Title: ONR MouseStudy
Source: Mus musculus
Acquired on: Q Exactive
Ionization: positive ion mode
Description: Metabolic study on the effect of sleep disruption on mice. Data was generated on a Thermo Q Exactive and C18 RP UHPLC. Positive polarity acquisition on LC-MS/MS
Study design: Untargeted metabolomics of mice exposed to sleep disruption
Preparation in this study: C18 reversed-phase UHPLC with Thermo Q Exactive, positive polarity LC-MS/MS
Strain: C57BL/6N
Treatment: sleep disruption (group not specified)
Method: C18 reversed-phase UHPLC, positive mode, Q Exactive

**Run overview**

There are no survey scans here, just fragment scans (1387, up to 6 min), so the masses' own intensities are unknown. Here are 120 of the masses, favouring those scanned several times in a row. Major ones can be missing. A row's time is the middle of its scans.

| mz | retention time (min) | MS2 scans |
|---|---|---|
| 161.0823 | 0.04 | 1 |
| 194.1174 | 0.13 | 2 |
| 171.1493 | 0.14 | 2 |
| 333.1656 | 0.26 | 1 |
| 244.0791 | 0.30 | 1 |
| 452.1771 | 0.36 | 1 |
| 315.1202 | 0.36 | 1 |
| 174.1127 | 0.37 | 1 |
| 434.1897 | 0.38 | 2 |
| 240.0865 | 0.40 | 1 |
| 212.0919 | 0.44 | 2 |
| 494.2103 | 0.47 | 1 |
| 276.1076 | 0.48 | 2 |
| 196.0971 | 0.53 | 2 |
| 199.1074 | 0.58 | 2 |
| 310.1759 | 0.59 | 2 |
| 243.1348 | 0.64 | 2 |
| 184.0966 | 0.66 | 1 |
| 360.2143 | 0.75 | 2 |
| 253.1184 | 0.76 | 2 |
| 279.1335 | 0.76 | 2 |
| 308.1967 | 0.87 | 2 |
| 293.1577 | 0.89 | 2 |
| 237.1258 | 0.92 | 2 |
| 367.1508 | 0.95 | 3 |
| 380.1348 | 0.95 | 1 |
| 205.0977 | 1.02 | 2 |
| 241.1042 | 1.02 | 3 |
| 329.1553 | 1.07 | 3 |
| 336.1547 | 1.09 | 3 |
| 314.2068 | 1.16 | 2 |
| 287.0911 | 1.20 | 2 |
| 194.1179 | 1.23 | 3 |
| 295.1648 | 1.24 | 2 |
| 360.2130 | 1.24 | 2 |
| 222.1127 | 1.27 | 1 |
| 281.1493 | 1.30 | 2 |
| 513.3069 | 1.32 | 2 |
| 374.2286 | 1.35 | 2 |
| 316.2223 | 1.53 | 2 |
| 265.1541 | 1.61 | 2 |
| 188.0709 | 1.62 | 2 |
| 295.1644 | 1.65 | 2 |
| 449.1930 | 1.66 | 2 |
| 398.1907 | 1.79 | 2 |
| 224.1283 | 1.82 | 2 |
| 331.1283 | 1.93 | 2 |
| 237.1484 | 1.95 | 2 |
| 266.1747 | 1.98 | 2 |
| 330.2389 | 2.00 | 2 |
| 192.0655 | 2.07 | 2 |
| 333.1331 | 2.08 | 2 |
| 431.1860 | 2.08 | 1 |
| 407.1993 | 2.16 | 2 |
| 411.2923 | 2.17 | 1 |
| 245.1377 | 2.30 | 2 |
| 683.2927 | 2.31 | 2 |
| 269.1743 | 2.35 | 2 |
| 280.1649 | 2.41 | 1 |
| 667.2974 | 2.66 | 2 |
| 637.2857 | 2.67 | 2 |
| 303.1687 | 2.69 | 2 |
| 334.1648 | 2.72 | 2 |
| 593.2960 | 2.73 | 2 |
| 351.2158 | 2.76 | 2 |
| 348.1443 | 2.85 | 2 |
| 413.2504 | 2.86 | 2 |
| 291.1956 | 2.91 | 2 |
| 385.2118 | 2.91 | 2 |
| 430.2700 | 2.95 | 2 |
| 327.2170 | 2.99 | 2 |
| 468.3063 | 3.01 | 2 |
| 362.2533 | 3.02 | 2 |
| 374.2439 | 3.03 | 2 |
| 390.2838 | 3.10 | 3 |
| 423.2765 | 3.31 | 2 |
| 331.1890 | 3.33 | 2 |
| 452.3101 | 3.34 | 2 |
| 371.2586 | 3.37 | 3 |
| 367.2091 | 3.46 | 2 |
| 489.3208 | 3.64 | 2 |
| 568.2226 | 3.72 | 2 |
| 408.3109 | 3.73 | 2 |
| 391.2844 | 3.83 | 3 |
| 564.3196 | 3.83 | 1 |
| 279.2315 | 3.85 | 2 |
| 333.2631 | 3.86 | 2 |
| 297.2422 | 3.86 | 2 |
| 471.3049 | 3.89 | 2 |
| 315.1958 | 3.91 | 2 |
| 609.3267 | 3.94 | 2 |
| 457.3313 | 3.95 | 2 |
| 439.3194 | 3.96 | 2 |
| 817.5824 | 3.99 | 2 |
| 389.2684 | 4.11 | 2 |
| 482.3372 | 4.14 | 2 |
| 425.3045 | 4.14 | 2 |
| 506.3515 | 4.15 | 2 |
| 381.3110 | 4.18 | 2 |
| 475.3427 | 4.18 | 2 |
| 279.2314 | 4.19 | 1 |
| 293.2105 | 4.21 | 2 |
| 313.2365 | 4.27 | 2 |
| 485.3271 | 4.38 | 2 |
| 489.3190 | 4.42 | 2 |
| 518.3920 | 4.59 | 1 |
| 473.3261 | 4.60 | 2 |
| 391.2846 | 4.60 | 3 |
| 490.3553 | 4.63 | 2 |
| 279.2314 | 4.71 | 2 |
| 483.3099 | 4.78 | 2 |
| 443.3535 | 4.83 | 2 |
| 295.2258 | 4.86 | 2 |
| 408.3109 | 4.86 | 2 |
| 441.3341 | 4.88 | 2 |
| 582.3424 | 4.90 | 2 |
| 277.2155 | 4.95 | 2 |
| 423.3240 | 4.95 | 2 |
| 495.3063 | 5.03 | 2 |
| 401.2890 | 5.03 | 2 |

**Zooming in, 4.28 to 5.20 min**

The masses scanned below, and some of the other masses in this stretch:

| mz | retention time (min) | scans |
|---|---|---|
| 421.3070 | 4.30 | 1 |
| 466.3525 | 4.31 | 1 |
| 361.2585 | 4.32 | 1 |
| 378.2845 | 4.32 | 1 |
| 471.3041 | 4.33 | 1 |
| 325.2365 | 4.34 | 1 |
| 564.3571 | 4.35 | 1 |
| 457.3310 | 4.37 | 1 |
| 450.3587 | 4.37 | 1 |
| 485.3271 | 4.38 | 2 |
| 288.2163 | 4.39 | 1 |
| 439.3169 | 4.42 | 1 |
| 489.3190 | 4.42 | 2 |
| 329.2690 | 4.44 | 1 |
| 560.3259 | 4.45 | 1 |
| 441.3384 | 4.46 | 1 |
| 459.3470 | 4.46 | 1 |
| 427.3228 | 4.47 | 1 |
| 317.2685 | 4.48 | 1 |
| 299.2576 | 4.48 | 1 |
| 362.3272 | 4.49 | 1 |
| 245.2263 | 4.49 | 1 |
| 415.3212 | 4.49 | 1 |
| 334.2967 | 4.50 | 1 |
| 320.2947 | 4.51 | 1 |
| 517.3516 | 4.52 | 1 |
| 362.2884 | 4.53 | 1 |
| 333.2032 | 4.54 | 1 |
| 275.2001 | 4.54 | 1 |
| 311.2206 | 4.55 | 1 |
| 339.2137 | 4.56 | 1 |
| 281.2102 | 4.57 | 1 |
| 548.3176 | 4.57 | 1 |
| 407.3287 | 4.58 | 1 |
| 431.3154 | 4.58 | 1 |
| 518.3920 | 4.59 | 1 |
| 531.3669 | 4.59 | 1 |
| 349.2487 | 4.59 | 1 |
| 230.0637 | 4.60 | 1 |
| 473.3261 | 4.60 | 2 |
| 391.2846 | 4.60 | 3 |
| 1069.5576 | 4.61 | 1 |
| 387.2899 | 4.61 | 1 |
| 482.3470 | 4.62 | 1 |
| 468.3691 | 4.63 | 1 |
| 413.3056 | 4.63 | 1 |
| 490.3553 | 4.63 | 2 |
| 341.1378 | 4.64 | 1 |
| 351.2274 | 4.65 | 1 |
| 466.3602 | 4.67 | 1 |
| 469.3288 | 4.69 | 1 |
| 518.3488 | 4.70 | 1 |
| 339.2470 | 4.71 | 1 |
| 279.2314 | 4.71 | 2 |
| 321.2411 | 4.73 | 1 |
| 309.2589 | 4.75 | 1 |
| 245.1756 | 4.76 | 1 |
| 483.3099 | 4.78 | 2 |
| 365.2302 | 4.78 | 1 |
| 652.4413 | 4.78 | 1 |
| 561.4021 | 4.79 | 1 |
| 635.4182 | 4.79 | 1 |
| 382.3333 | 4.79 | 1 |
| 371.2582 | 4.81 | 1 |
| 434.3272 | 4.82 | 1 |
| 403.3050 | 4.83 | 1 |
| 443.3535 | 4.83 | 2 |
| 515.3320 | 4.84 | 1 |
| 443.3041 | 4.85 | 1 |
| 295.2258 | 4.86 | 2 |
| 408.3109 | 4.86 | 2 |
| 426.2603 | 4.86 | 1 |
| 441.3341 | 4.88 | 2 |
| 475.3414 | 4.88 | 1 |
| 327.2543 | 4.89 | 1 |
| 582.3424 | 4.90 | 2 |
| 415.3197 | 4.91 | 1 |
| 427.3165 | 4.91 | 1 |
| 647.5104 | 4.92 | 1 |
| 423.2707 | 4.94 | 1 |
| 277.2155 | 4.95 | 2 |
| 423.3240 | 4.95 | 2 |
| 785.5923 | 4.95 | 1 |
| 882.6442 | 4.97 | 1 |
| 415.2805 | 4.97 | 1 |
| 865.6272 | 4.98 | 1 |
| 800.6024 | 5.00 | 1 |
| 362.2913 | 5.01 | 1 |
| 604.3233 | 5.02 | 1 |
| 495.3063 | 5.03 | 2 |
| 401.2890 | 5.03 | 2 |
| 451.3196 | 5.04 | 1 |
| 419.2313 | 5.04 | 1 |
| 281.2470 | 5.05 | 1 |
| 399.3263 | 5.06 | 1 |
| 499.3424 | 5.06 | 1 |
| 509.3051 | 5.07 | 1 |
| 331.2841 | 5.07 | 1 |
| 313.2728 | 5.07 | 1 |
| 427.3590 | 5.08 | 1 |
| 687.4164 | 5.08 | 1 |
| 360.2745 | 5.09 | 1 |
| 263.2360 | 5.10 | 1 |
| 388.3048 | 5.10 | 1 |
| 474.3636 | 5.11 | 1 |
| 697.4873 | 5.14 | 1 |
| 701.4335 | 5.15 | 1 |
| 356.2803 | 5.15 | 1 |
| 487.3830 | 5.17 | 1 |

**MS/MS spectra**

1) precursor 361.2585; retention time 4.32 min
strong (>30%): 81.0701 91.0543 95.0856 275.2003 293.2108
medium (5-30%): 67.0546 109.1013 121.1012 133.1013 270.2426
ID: A weak lead: FA 18:1;O4 methyl ester, C19H36O6, [M+H]+.
Peak formulas, by exact mass: 67.0546 C5H7+ | 81.0701 C6H9+ | 91.0543 C7H7+ | 95.0856 C7H11+ | 109.1013 C8H13+ | 275.2003 C18H27O2+ | 293.2108 C18H29O3+

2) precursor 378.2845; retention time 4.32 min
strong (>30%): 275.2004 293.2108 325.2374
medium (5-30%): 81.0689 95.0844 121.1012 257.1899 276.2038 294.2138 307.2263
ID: Elutes with scan 1, and the two masses fit one molecule, C19H36O6, as [M+H]+ there and [M+NH4]+ here. So this ion is probably C19H40NO6+.
Peak formulas, by exact mass: 81.0689 C6H9+ | 275.2004 C18H27O2+ | 293.2108 C18H29O3+ | 307.2263 C19H31O3+ | 325.2374 C19H33O4+

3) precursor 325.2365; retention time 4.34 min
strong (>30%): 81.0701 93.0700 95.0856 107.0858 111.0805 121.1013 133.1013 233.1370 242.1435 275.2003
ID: Comes out with scan 1, and the two masses fit one molecule, C19H36O6, as [M+H]+ there and [M+H-2H2O]+ here. The ion is then C19H33O4+.
Peak formulas, by exact mass: 81.0701 C6H9+ | 93.0700 C7H9+ | 95.0856 C7H11+ | 107.0858 C8H11+ | 111.0805 C7H11O+ | 275.2003 C18H27O2+

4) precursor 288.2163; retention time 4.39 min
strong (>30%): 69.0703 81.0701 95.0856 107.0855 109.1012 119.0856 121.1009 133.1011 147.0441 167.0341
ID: Ion formula C15H30NO4+; adduct and structure open.
Peak formulas, by exact mass: 69.0703 C5H9+ | 81.0701 C6H9+ | 95.0856 C7H11+ | 107.0855 C8H11+ | 109.1012 C8H13+ | 119.0856 C9H11+

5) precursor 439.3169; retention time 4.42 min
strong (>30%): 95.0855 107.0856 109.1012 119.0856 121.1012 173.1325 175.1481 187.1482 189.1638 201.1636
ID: Ion formula C29H43O3+; adduct and structure open.
Peak formulas, by exact mass: 95.0855 C7H11+ | 107.0856 C8H11+ | 109.1012 C8H13+ | 119.0856 C9H11+ | 173.1325 C13H17+ | 175.1481 C13H19+ | 187.1482 C14H19+ | 189.1638 C14H21+ | 201.1636 C15H21+

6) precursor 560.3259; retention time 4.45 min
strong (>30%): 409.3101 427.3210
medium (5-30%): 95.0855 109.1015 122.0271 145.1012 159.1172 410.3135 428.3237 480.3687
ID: Tentative composition C28H50NO8S+.

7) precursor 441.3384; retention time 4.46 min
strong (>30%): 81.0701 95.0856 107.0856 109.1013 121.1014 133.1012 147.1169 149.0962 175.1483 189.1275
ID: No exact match. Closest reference: Trametenolic acid, CC(C)=CCCC(C(=O)O)C1CCC2(C)C3=C(CCC12C)C1(C)CCC(O)C(C)(C)C1CC3 ([M+H-H2O]+ 439.3571), shifted by +1.9793 (+O -CH2). Ion formula C29H45O3+. The formula is firmer than the structure.
Peak formulas, by exact mass: 81.0701 C6H9+ | 95.0856 C7H11+ | 107.0856 C8H11+ | 109.1013 C8H13+ | 147.1169 C11H15+ | 149.0962 C10H13O+ | 175.1483 C13H19+ | 189.1275 C13H17O+

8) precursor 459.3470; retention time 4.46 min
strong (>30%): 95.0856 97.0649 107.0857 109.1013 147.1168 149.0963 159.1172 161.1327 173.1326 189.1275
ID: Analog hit: a known compound | CC(C(O)C=CC(C)(C)O)C1CCC2(C)C3C(=O)C=C4C(CCC(O)C4(C)C)C3(C)CCC12C | [M+H]+ | delta -14.0157 | -CH2. So [M+H]+ of C29H46O4. The link is tentative.
Peak formulas, by exact mass: 95.0856 C7H11+ | 97.0649 C6H9O+ | 107.0857 C8H11+ | 109.1013 C8H13+ | 147.1168 C11H15+ | 149.0963 C10H13O+ | 159.1172 C12H15+ | 161.1327 C12H17+ | 173.1326 C13H17+ | 189.1275 C13H17O+

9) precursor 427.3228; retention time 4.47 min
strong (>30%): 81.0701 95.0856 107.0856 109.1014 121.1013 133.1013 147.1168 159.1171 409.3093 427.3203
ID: Low-mass fragments fit 159.1171 C12H15+, 147.1168 C11H15+, 109.1014 C8H13+, 107.0856 C8H11+, 95.0856 C7H11+, 81.0701 C6H9+.

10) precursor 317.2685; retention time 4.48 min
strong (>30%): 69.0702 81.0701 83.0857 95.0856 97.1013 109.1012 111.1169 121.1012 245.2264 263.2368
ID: [M+H]+ of C18H36O4; probably 9,10-Dihydroxystearic acid, CCCCCCCCC(O)C(O)CCCCCCCC(=O)O or a near isomer. Class: Fatty Acyls.
Peak formulas, by exact mass: 69.0702 C5H9+ | 81.0701 C6H9+ | 83.0857 C6H11+ | 95.0856 C7H11+ | 97.1013 C7H13+ | 109.1012 C8H13+ | 111.1169 C8H15+ | 245.2264 C18H29+ | 263.2368 C18H31O+

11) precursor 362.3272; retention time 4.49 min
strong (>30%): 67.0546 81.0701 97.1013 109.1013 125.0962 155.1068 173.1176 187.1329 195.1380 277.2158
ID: Low-mass fragments fit 109.1013 C8H13+, 97.1013 C7H13+, 81.0701 C6H9+, 67.0546 C5H7+.

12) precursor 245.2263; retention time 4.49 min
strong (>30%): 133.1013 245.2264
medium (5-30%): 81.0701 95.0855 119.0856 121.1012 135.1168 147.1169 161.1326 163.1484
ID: Ion formula C18H29+; adduct and structure open.
Peak formulas, by exact mass: 81.0701 C6H9+ | 95.0855 C7H11+ | 119.0856 C9H11+ | 135.1168 C10H15+ | 147.1169 C11H15+ | 161.1326 C12H17+ | 163.1484 C12H19+ | 245.2264 C18H29+ (precursor)

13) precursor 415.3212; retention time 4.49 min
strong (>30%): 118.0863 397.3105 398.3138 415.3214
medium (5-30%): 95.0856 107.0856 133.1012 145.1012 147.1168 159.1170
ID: [M+H-2H2O]+ of C27H46O5; probably trihydroxycholestanoic acid, CC(CCCC(C)C1CCC2C3C(O)CC4CC(O)CCC4(C)C3CC(O)C12C)C(=O)O or a near isomer. Class: Steroids and steroid derivatives.
Chance of each structure for C27H46O5 [M+H-2H2O]+: trihydroxycholestanoic acid, CC(CCCC(C)C1CCC2C3C(O)CC4CC(O)CCC4(C)C3CC(O)C12C)C(=O)O 20% | CC(CCCC(C)C1CC(O)C2C3C(O)CC4CC(O)CCC4(C)C3CCC12C)C(=O)O 6% | CCC1C(O)C2C(CC(O)C3(C)C(C(C)CC(C)C(=O)O)CCC23)C2(C)CCC(O)CC12 4% | not listed 70%
Peak formulas, by exact mass: 95.0856 C7H11+ | 107.0856 C8H11+ | 145.1012 C11H13+ | 147.1168 C11H15+ | 159.1170 C12H15+ | 397.3105 C27H41O2+ | 415.3214 C27H43O3+ (precursor)

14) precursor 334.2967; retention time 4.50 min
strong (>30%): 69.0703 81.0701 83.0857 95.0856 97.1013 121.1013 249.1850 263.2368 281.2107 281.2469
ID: Comes out with scan 10, and the two masses fit one molecule, C18H36O4, as [M+H]+ there and [M+NH4]+ here. So this ion is probably C18H40NO4+.
Peak formulas, by exact mass: 69.0703 C5H9+ | 81.0701 C6H9+ | 83.0857 C6H11+ | 95.0856 C7H11+ | 97.1013 C7H13+ | 263.2368 C18H31O+ | 281.2469 C18H33O2+

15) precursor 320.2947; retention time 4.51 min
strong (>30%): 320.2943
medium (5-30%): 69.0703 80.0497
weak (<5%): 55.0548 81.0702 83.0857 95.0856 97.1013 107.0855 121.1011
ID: Ion formula C21H38NO+; adduct and structure open.
Peak formulas, by exact mass: 55.0548 C4H7+ | 69.0703 C5H9+ | 80.0497 C5H6N+ | 81.0702 C6H9+ | 83.0857 C6H11+ | 95.0856 C7H11+ | 97.1013 C7H13+ | 107.0855 C8H11+ | 320.2943 C21H38NO+ (precursor)

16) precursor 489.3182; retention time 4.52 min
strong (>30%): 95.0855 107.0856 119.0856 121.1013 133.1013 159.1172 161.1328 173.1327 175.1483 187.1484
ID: Low-mass fragments fit 173.1327 C13H17+, 161.1328 C12H17+, 159.1172 C12H15+, 119.0856 C9H11+, 107.0856 C8H11+, 95.0855 C7H11+. Tentative formulas, best first: C24H45N2O8+, score 0.23.

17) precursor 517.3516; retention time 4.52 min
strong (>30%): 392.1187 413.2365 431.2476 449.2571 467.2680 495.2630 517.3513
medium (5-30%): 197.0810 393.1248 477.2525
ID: Tentative composition C31H49O6+. A better scan would help confirm this. Much of the strong signal is not assigned to this ion.

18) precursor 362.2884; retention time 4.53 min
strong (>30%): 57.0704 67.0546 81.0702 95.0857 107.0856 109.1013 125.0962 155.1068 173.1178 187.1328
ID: Ion formula C19H40NO5+; adduct and structure open. Class: Fatty Acyls.
Peak formulas, by exact mass: 57.0704 C4H9+ | 67.0546 C5H7+ | 81.0702 C6H9+ | 95.0857 C7H11+ | 107.0856 C8H11+ | 109.1013 C8H13+ | 125.0962 C8H13O+ | 155.1068 C9H15O2+ | 173.1178 C9H17O3+ | 187.1328 C10H19O3+

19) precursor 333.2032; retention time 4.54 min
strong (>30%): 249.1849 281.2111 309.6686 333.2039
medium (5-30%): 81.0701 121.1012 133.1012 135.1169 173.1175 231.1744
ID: Tentative composition C18H30NaO4+. A better scan would help confirm this.
Peak formulas, by exact mass: 81.0701 C6H9+ | 135.1169 C10H15+ | 173.1175 C9H17O3+ | 231.1744 C16H23O+ | 249.1849 C16H25O2+ | 281.2111 C17H29O3+ | 333.2039 C18H30NaO4+ (precursor)

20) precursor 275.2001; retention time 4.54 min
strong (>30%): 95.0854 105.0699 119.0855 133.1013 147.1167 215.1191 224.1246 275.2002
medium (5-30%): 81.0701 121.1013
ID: Ion formula C18H27O2+; adduct and structure open.
Peak formulas, by exact mass: 81.0701 C6H9+ | 95.0854 C7H11+ | 105.0699 C8H9+ | 119.0855 C9H11+ | 147.1167 C11H15+ | 275.2002 C18H27O2+ (precursor)

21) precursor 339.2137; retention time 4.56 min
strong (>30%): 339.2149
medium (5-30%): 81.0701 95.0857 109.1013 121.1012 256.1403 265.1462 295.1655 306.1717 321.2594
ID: Ion C17H32NaO5+, likely [M+Na]+ of C17H32O5; structure open. This ion alone may not settle the call.
Peak formulas, by exact mass: 81.0701 C6H9+ | 95.0857 C7H11+ | 109.1013 C8H13+ | 339.2149 C17H32NaO5+ (precursor)

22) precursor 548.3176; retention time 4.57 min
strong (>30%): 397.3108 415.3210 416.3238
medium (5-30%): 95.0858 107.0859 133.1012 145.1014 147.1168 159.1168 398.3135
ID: Low-mass fragments fit 159.1168 C12H15+, 147.1168 C11H15+, 145.1014 C11H13+, 107.0859 C8H11+, 95.0858 C7H11+. Tentative formulas, best first: C28H47NNaO8+, score 0.09.

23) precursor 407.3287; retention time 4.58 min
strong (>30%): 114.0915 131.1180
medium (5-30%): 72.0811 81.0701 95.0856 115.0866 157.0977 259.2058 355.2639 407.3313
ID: Ion C24H43N2O3+, likely [M+H]+ of C24H42N2O3; structure open.
Peak formulas, by exact mass: 72.0811 C4H10N+ | 81.0701 C6H9+ | 95.0856 C7H11+ | 114.0915 C6H12NO+ | 115.0866 C5H11N2O+ | 131.1180 C6H15N2O+ | 157.0977 C7H13N2O2+ | 259.2058 C18H27O+ | 407.3313 C24H43N2O3+ (precursor)

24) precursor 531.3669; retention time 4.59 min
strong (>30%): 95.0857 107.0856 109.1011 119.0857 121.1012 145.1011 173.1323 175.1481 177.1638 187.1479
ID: Low-mass fragments fit 173.1323 C13H17+, 145.1011 C11H13+, 119.0857 C9H11+, 109.1011 C8H13+, 107.0856 C8H11+, 95.0857 C7H11+.

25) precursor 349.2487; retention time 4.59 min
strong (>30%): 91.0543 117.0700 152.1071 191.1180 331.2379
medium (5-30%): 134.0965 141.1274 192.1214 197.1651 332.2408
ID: Ion C20H33N2O3+, likely [M+H]+ of C20H32N2O3; structure open.
Chance of each structure for C20H32N2O3 [M+H]+: CCCCCCCCC(=O)NCC(=O)NC(CO)Cc1ccccc1 (in silico) 15% | not listed 85%
Peak formulas, by exact mass: 91.0543 C7H7+ | 117.0700 C9H9+ | 134.0965 C9H12N+ | 141.1274 C9H17O+ | 152.1071 C9H14NO+ | 191.1180 C11H15N2O+ | 197.1651 C11H21N2O+ | 331.2379 C20H31N2O2+

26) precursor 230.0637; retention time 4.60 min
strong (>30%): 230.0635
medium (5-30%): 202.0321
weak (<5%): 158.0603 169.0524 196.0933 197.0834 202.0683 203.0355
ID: Ion C13H12NOS+, likely [M+H]+ of C13H11NOS; structure open.
Chance of each structure for C13H11NOS [M+H]+: CCN1C(=O)c2cccc3c(S)ccc1c23 (in silico) 13% | not listed 87%
Peak formulas, by exact mass: 158.0603 C10H8NO+ | 202.0321 C11H8NOS+ | 202.0683 C12H12NS+ | 230.0635 C13H12NOS+ (precursor)

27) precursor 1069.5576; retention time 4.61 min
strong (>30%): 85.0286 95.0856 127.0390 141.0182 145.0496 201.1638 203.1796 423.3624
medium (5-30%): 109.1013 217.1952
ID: [M+H]+ of C54H84O21; probably Soyasaponin bg, CC1=C(O)C(=O)CC(OC2CC(C)(C)CC3C4=CCC5C6(C)CCC(OC7OC(C(=O)O)C(O)C(O)C7OC7OC(CO)C(O)C(O)C7OC7OC(C)C(O)C(O)C7O)C(C)(CO)C6CCC5(C)C4(C)CCC23C)O1 or a near isomer.
Chance of each structure: Soyasaponin bg, CC1=C(O)C(=O)CC(OC2CC(C)(C)CC3C4=CCC5C6(C)CCC(OC7OC(C(=O)O)C(O)C(O)C7OC7OC(CO)C(O)C(O)C7OC7OC(C)C(O)C(O)C7O)C(C)(CO)C6CCC5(C)C4(C)CCC23C)O1 as [M+H]+ 21% | Primulic acid, CC1OC(OC2C(OC3CCC4(C)C(CCC5(C)C4CC=C4C6CC(C)(C)CCC6(CO)C(O)CC45C)C3(C)C)OC(C(=O)O)C(OC3OC(COC4OC(CO)C(O)C(O)C4O)C(O)C(O)C3O)C2O)C(O)C(O)C1O as [M+H-2H2O]+ 3% | not listed 76%
Peak formulas, by exact mass: 85.0286 C4H5O2+ | 95.0856 C7H11+ | 109.1013 C8H13+ | 127.0390 C6H7O3+ | 141.0182 C6H5O4+ | 145.0496 C6H9O4+ | 201.1638 C15H21+ | 203.1796 C15H23+ | 217.1952 C16H25+ | 423.3624 C30H47O+

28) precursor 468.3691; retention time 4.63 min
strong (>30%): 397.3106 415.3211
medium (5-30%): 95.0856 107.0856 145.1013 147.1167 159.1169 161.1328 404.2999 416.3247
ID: Ion formula C27H50NO5+; adduct and structure open. Class: Steroids and steroid derivatives.
Peak formulas, by exact mass: 95.0856 C7H11+ | 107.0856 C8H11+ | 145.1013 C11H13+ | 147.1167 C11H15+ | 159.1169 C12H15+ | 161.1328 C12H17+ | 397.3106 C27H41O2+ | 415.3211 C27H43O3+

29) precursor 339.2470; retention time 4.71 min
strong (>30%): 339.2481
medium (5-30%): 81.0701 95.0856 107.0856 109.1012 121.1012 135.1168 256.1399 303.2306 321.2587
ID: Low-mass fragments fit 135.1168 C10H15+, 109.1012 C8H13+, 107.0856 C8H11+, 95.0856 C7H11+, 81.0701 C6H9+.

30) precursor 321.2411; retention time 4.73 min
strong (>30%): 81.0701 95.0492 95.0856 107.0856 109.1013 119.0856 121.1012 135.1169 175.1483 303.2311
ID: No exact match. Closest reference: a known compound, CC(C=O)=CCCC(C)C1CCC(C)C12CC=C(C)C(O)C2 ([M+H-H2O]+ 287.2369), shifted by +34.0055 (+H2O2). That gives C20H33O3+. The scaffold is a hypothesis.
Peak formulas, by exact mass: 81.0701 C6H9+ | 95.0856 C7H11+ | 107.0856 C8H11+ | 109.1013 C8H13+ | 119.0856 C9H11+ | 135.1169 C10H15+ | 175.1483 C13H19+ | 303.2311 C20H31O2+

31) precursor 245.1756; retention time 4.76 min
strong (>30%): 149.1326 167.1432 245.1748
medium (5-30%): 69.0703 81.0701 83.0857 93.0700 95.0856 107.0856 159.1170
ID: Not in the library, but it fragments like Dodecanedioic acid (O=C(O)CCCCCCCCCCC(=O)O) offset by +14.0157 = +CH2. Formula C13H24O4, [M+H]+. Likely change: one more CH2 (methylated form or homolog).
Peak formulas, by exact mass: 69.0703 C5H9+ | 81.0701 C6H9+ | 83.0857 C6H11+ | 93.0700 C7H9+ | 95.0856 C7H11+ | 107.0856 C8H11+ | 149.1326 C11H17+ | 159.1170 C12H15+ | 167.1432 C11H19O+ | 245.1748 C13H25O4+ (precursor)

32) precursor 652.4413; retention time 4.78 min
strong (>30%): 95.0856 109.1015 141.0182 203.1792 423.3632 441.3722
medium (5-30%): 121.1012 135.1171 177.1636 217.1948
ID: Ion C36H62NO9+, likely [M+NH4]+ of C36H58O9; structure open.
Peak formulas, by exact mass: 95.0856 C7H11+ | 109.1015 C8H13+ | 135.1171 C10H15+ | 141.0182 C6H5O4+ | 177.1636 C13H21+ | 203.1792 C15H23+ | 217.1948 C16H25+ | 423.3632 C30H47O+ | 441.3722 C30H49O2+

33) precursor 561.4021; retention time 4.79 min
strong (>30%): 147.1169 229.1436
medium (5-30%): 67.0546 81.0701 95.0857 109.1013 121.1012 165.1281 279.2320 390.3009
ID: Ion C30H57O9+, likely [M+H]+ of C30H56O9; structure open.
Peak formulas, by exact mass: 67.0546 C5H7+ | 81.0701 C6H9+ | 95.0857 C7H11+ | 109.1013 C8H13+ | 147.1169 C11H15+ | 165.1281 C11H17O+ | 229.1436 C12H21O4+ | 279.2320 C18H31O2+

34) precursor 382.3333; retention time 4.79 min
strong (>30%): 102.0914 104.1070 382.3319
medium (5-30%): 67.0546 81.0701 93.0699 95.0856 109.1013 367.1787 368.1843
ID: Ion formula C23H44NO3+; adduct and structure open. Class: Fatty Acyls.
Peak formulas, by exact mass: 67.0546 C5H7+ | 81.0701 C6H9+ | 93.0699 C7H9+ | 95.0856 C7H11+ | 102.0914 C5H12NO+ | 104.1070 C5H14NO+ | 109.1013 C8H13+ | 382.3319 C23H44NO3+ (precursor)

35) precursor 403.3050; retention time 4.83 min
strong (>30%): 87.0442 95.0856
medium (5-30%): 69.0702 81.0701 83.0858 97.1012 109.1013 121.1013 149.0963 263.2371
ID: Ion C22H43O6+, likely [M+H]+ of C22H42O6; structure open.
Peak formulas, by exact mass: 69.0702 C5H9+ | 81.0701 C6H9+ | 83.0858 C6H11+ | 87.0442 C4H7O2+ | 95.0856 C7H11+ | 97.1012 C7H13+ | 109.1013 C8H13+ | 149.0963 C10H13O+

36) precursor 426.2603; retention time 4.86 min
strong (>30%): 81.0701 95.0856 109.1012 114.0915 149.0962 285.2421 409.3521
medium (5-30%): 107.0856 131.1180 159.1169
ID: lysophosphatidylethanolamine; LPE 14:0; C19H40NO7P; [M+H]+. Branching and the place of the chain on the backbone are not determined.
Peak formulas, by exact mass: 81.0701 C6H9+ | 95.0856 C7H11+ | 107.0856 C8H11+ | 109.1012 C8H13+ | 114.0915 C6H12NO+ | 149.0962 C10H13O+ | 159.1169 C12H15+ | 285.2421 C17H33O3+

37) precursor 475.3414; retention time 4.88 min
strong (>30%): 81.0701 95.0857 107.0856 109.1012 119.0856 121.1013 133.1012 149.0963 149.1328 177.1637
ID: Level 3: related to the [M+H]+ ion of a known compound, CC(C(O)C=CC(C)(C)O)C1CCC2(C)C3C(=O)C=C4C(CCC(O)C4(C)C)C3(C)CCC12C, with +O -CH2 (+1.9793 Da). Likely C29H46O5, observed as [M+H]+. The link is tentative.
Peak formulas, by exact mass: 81.0701 C6H9+ | 95.0857 C7H11+ | 107.0856 C8H11+ | 109.1012 C8H13+ | 119.0856 C9H11+ | 149.0963 C10H13O+ | 149.1328 C11H17+

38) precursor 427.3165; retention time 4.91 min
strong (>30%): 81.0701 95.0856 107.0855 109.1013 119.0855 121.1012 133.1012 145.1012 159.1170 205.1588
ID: Level 4: C23H43N2O5+.
Peak formulas, by exact mass: 81.0701 C6H9+ | 95.0856 C7H11+ | 107.0855 C8H11+ | 109.1013 C8H13+ | 119.0855 C9H11+ | 145.1012 C11H13+ | 159.1170 C12H15+ | 205.1588 C14H21O+

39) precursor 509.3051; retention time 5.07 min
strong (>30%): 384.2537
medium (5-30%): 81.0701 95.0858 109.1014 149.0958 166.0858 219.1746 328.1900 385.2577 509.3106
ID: Low-mass fragments fit 109.1014 C8H13+, 95.0858 C7H11+, 81.0701 C6H9+. Tentative formulas, best first: C27H45N2O5S+, score 0.14.

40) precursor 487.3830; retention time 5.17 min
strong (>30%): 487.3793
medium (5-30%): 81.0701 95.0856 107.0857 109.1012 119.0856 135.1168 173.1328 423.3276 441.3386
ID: Low-mass fragments fit 173.1328 C13H17+, 135.1168 C10H15+, 119.0856 C9H11+, 109.1012 C8H13+, 107.0857 C8H11+, 95.0856 C7H11+, 81.0701 C6H9+. Tentative formulas, best first: C28H55O4S+, score 0.09.

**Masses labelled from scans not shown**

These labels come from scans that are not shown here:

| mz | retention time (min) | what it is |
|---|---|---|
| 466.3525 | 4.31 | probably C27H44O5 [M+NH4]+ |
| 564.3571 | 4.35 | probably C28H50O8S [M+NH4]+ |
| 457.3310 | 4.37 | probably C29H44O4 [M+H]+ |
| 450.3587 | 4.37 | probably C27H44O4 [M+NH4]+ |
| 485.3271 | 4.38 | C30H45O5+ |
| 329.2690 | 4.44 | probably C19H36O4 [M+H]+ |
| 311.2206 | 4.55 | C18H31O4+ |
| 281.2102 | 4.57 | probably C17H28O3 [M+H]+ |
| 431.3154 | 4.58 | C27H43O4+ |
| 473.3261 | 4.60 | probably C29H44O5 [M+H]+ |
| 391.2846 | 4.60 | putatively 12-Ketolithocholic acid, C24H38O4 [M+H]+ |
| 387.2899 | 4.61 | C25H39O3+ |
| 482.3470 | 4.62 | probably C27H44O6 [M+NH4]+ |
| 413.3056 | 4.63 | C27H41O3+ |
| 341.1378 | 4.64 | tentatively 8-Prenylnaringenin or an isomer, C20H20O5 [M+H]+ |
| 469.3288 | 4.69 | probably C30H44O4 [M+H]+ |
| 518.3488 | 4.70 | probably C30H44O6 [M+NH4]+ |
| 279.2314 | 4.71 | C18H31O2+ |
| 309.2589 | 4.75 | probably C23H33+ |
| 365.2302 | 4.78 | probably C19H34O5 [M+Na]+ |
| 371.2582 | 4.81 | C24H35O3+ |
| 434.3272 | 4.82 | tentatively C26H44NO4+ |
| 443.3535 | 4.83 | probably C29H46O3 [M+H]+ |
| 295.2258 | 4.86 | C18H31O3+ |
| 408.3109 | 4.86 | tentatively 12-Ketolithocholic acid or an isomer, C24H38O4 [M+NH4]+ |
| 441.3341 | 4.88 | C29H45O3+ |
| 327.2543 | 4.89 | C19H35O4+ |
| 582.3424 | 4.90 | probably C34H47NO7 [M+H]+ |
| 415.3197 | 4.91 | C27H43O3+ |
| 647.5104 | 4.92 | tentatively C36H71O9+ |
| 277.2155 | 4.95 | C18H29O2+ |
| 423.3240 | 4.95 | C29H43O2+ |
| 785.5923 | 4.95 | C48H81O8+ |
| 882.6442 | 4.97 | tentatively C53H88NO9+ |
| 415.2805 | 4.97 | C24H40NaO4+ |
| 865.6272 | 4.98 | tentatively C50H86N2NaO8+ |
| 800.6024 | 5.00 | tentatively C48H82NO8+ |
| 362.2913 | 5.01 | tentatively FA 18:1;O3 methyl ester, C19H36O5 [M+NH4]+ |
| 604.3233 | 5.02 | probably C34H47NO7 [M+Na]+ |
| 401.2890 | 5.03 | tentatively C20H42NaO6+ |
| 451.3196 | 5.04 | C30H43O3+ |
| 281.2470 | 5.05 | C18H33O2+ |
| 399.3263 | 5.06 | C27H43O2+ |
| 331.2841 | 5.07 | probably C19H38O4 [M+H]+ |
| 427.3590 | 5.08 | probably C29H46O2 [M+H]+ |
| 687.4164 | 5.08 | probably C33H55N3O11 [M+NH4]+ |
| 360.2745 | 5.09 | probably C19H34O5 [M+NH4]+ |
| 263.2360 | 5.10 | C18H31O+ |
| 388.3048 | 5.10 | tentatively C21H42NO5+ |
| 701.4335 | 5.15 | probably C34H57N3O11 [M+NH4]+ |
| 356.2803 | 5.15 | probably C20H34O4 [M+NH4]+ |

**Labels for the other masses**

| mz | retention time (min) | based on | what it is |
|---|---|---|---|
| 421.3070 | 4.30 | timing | probably [M+H-2H2O]+ of the molecule that gives 457.3310 (C29H44O4) |
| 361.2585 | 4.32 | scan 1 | tentatively FA 18:1;O4 methyl ester, C19H36O6 [M+H]+ |
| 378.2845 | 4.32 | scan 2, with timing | probably [M+NH4]+ of the molecule that gives 361.2585 (tentatively FA 18:1;O4 methyl ester) |
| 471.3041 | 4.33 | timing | probably [M+Na]+ of the molecule that gives 466.3525 (C27H44O5) |
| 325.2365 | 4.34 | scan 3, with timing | probably [M+H-2H2O]+ of the molecule that gives 361.2585 (tentatively FA 18:1;O4 methyl ester) |
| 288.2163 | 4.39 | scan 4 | C15H30NO4+ |
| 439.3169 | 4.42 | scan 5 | C29H43O3+ |
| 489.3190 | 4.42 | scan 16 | unknown |
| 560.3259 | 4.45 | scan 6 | tentatively C28H50NO8S+ |
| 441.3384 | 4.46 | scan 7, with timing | probably [M+H-H2O]+ of the molecule that gives 459.3470 (C29H46O4) |
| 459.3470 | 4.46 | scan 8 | probably C29H46O4 [M+H]+ |
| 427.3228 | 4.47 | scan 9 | unknown |
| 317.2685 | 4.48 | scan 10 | likely 9,10-Dihydroxystearic acid or an isomer, C18H36O4 [M+H]+ |
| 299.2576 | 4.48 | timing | probably [M+H-H2O]+ of the molecule that gives 317.2685 (likely 9,10-Dihydroxystearic acid or an isomer) |
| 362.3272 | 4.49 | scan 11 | unknown |
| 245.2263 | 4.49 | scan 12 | C18H29+ |
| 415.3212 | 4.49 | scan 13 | likely trihydroxycholestanoic acid or an isomer, C27H46O5 [M+H-2H2O]+ |
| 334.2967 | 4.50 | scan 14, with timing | probably [M+NH4]+ of the molecule that gives 317.2685 (likely 9,10-Dihydroxystearic acid or an isomer) |
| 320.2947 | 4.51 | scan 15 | C21H38NO+ |
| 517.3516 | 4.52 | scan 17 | tentatively C31H49O6+ (the spectrum may be mixed) |
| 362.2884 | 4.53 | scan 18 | C19H40NO5+ |
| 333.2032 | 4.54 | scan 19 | tentatively C18H30NaO4+ |
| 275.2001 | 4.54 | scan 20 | C18H27O2+ |
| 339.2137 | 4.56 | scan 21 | probably C17H32O5 [M+Na]+ |
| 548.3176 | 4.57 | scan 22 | unknown |
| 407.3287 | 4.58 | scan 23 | probably C24H42N2O3 [M+H]+ |
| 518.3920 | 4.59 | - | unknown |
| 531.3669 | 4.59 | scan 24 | unknown |
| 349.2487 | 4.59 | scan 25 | probably C20H32N2O3 [M+H]+ |
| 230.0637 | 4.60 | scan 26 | probably C13H11NOS [M+H]+ |
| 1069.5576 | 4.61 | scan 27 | likely Soyasaponin bg or an isomer, C54H84O21 [M+H]+ |
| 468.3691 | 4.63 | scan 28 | C27H50NO5+ |
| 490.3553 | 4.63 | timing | probably [M+NH4]+ of the molecule that gives 473.3261 (C29H44O5) |
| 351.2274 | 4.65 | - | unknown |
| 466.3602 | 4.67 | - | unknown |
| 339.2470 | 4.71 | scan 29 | unknown |
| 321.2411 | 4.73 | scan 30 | C20H33O3+ |
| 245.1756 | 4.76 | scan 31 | probably C13H24O4 [M+H]+ |
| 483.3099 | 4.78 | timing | probably [M+H-H2O]+ of the molecule that gives 518.3488 (C30H44O6) |
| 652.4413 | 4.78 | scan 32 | probably C36H58O9 [M+NH4]+ |
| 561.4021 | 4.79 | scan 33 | probably C30H56O9 [M+H]+ |
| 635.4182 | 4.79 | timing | probably [M+H]+ of the molecule that gives 652.4413 (C36H58O9) |
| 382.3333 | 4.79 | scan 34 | C23H44NO3+ |
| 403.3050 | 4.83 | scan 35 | probably C22H42O6 [M+H]+ |
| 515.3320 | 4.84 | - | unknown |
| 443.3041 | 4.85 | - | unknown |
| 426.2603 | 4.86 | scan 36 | LPE 14:0, C19H40NO7P [M+H]+ |
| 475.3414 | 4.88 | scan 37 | probably C29H46O5 [M+H]+ |
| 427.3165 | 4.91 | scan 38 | C23H43N2O5+ |
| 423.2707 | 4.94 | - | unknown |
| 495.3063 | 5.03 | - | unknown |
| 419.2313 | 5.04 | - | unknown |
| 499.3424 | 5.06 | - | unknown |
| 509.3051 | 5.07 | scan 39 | unknown |
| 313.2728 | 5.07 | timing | probably [M+H-H2O]+ of the molecule that gives 331.2841 (C19H38O4) |
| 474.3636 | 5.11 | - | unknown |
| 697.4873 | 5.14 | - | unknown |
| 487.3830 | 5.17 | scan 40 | unknown |

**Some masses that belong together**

- At 4.31 min, 2 masses probably come from one molecule, C27H44O5: 466.3525 [M+NH4]+ and 471.3041 [M+Na]+.
- At 4.32 min, 3 masses probably come from one molecule, tentatively FA 18:1;O4 methyl ester (C19H36O6): 361.2585 [M+H]+, 378.2845 [M+NH4]+ and 325.2365 [M+H-2H2O]+.
- At 4.37 min, 2 masses probably come from one molecule, C29H44O4: 457.3310 [M+H]+ and 421.3070 [M+H-2H2O]+.
- At 4.46 min, 2 masses probably come from one molecule, C29H46O4: 459.3470 [M+H]+ and 441.3384 [M+H-H2O]+.
- At 4.48 min, 3 masses probably come from one molecule, likely 9,10-Dihydroxystearic acid or an isomer (C18H36O4): 317.2685 [M+H]+, 334.2967 [M+NH4]+ and 299.2576 [M+H-H2O]+.
- At 4.60 min, 2 masses probably come from one molecule, C29H44O5: 473.3261 [M+H]+ and 490.3553 [M+NH4]+.
- At 4.70 min, 2 masses probably come from one molecule, C30H44O6: 518.3488 [M+NH4]+ and 483.3099 [M+H-H2O]+.
- At 4.78 min, 2 masses probably come from one molecule, C36H58O9: 652.4413 [M+NH4]+ and 635.4182 [M+H]+.
- At 5.07 min, 2 masses probably come from one molecule, C19H38O4: 331.2841 [M+H]+ and 313.2728 [M+H-H2O]+.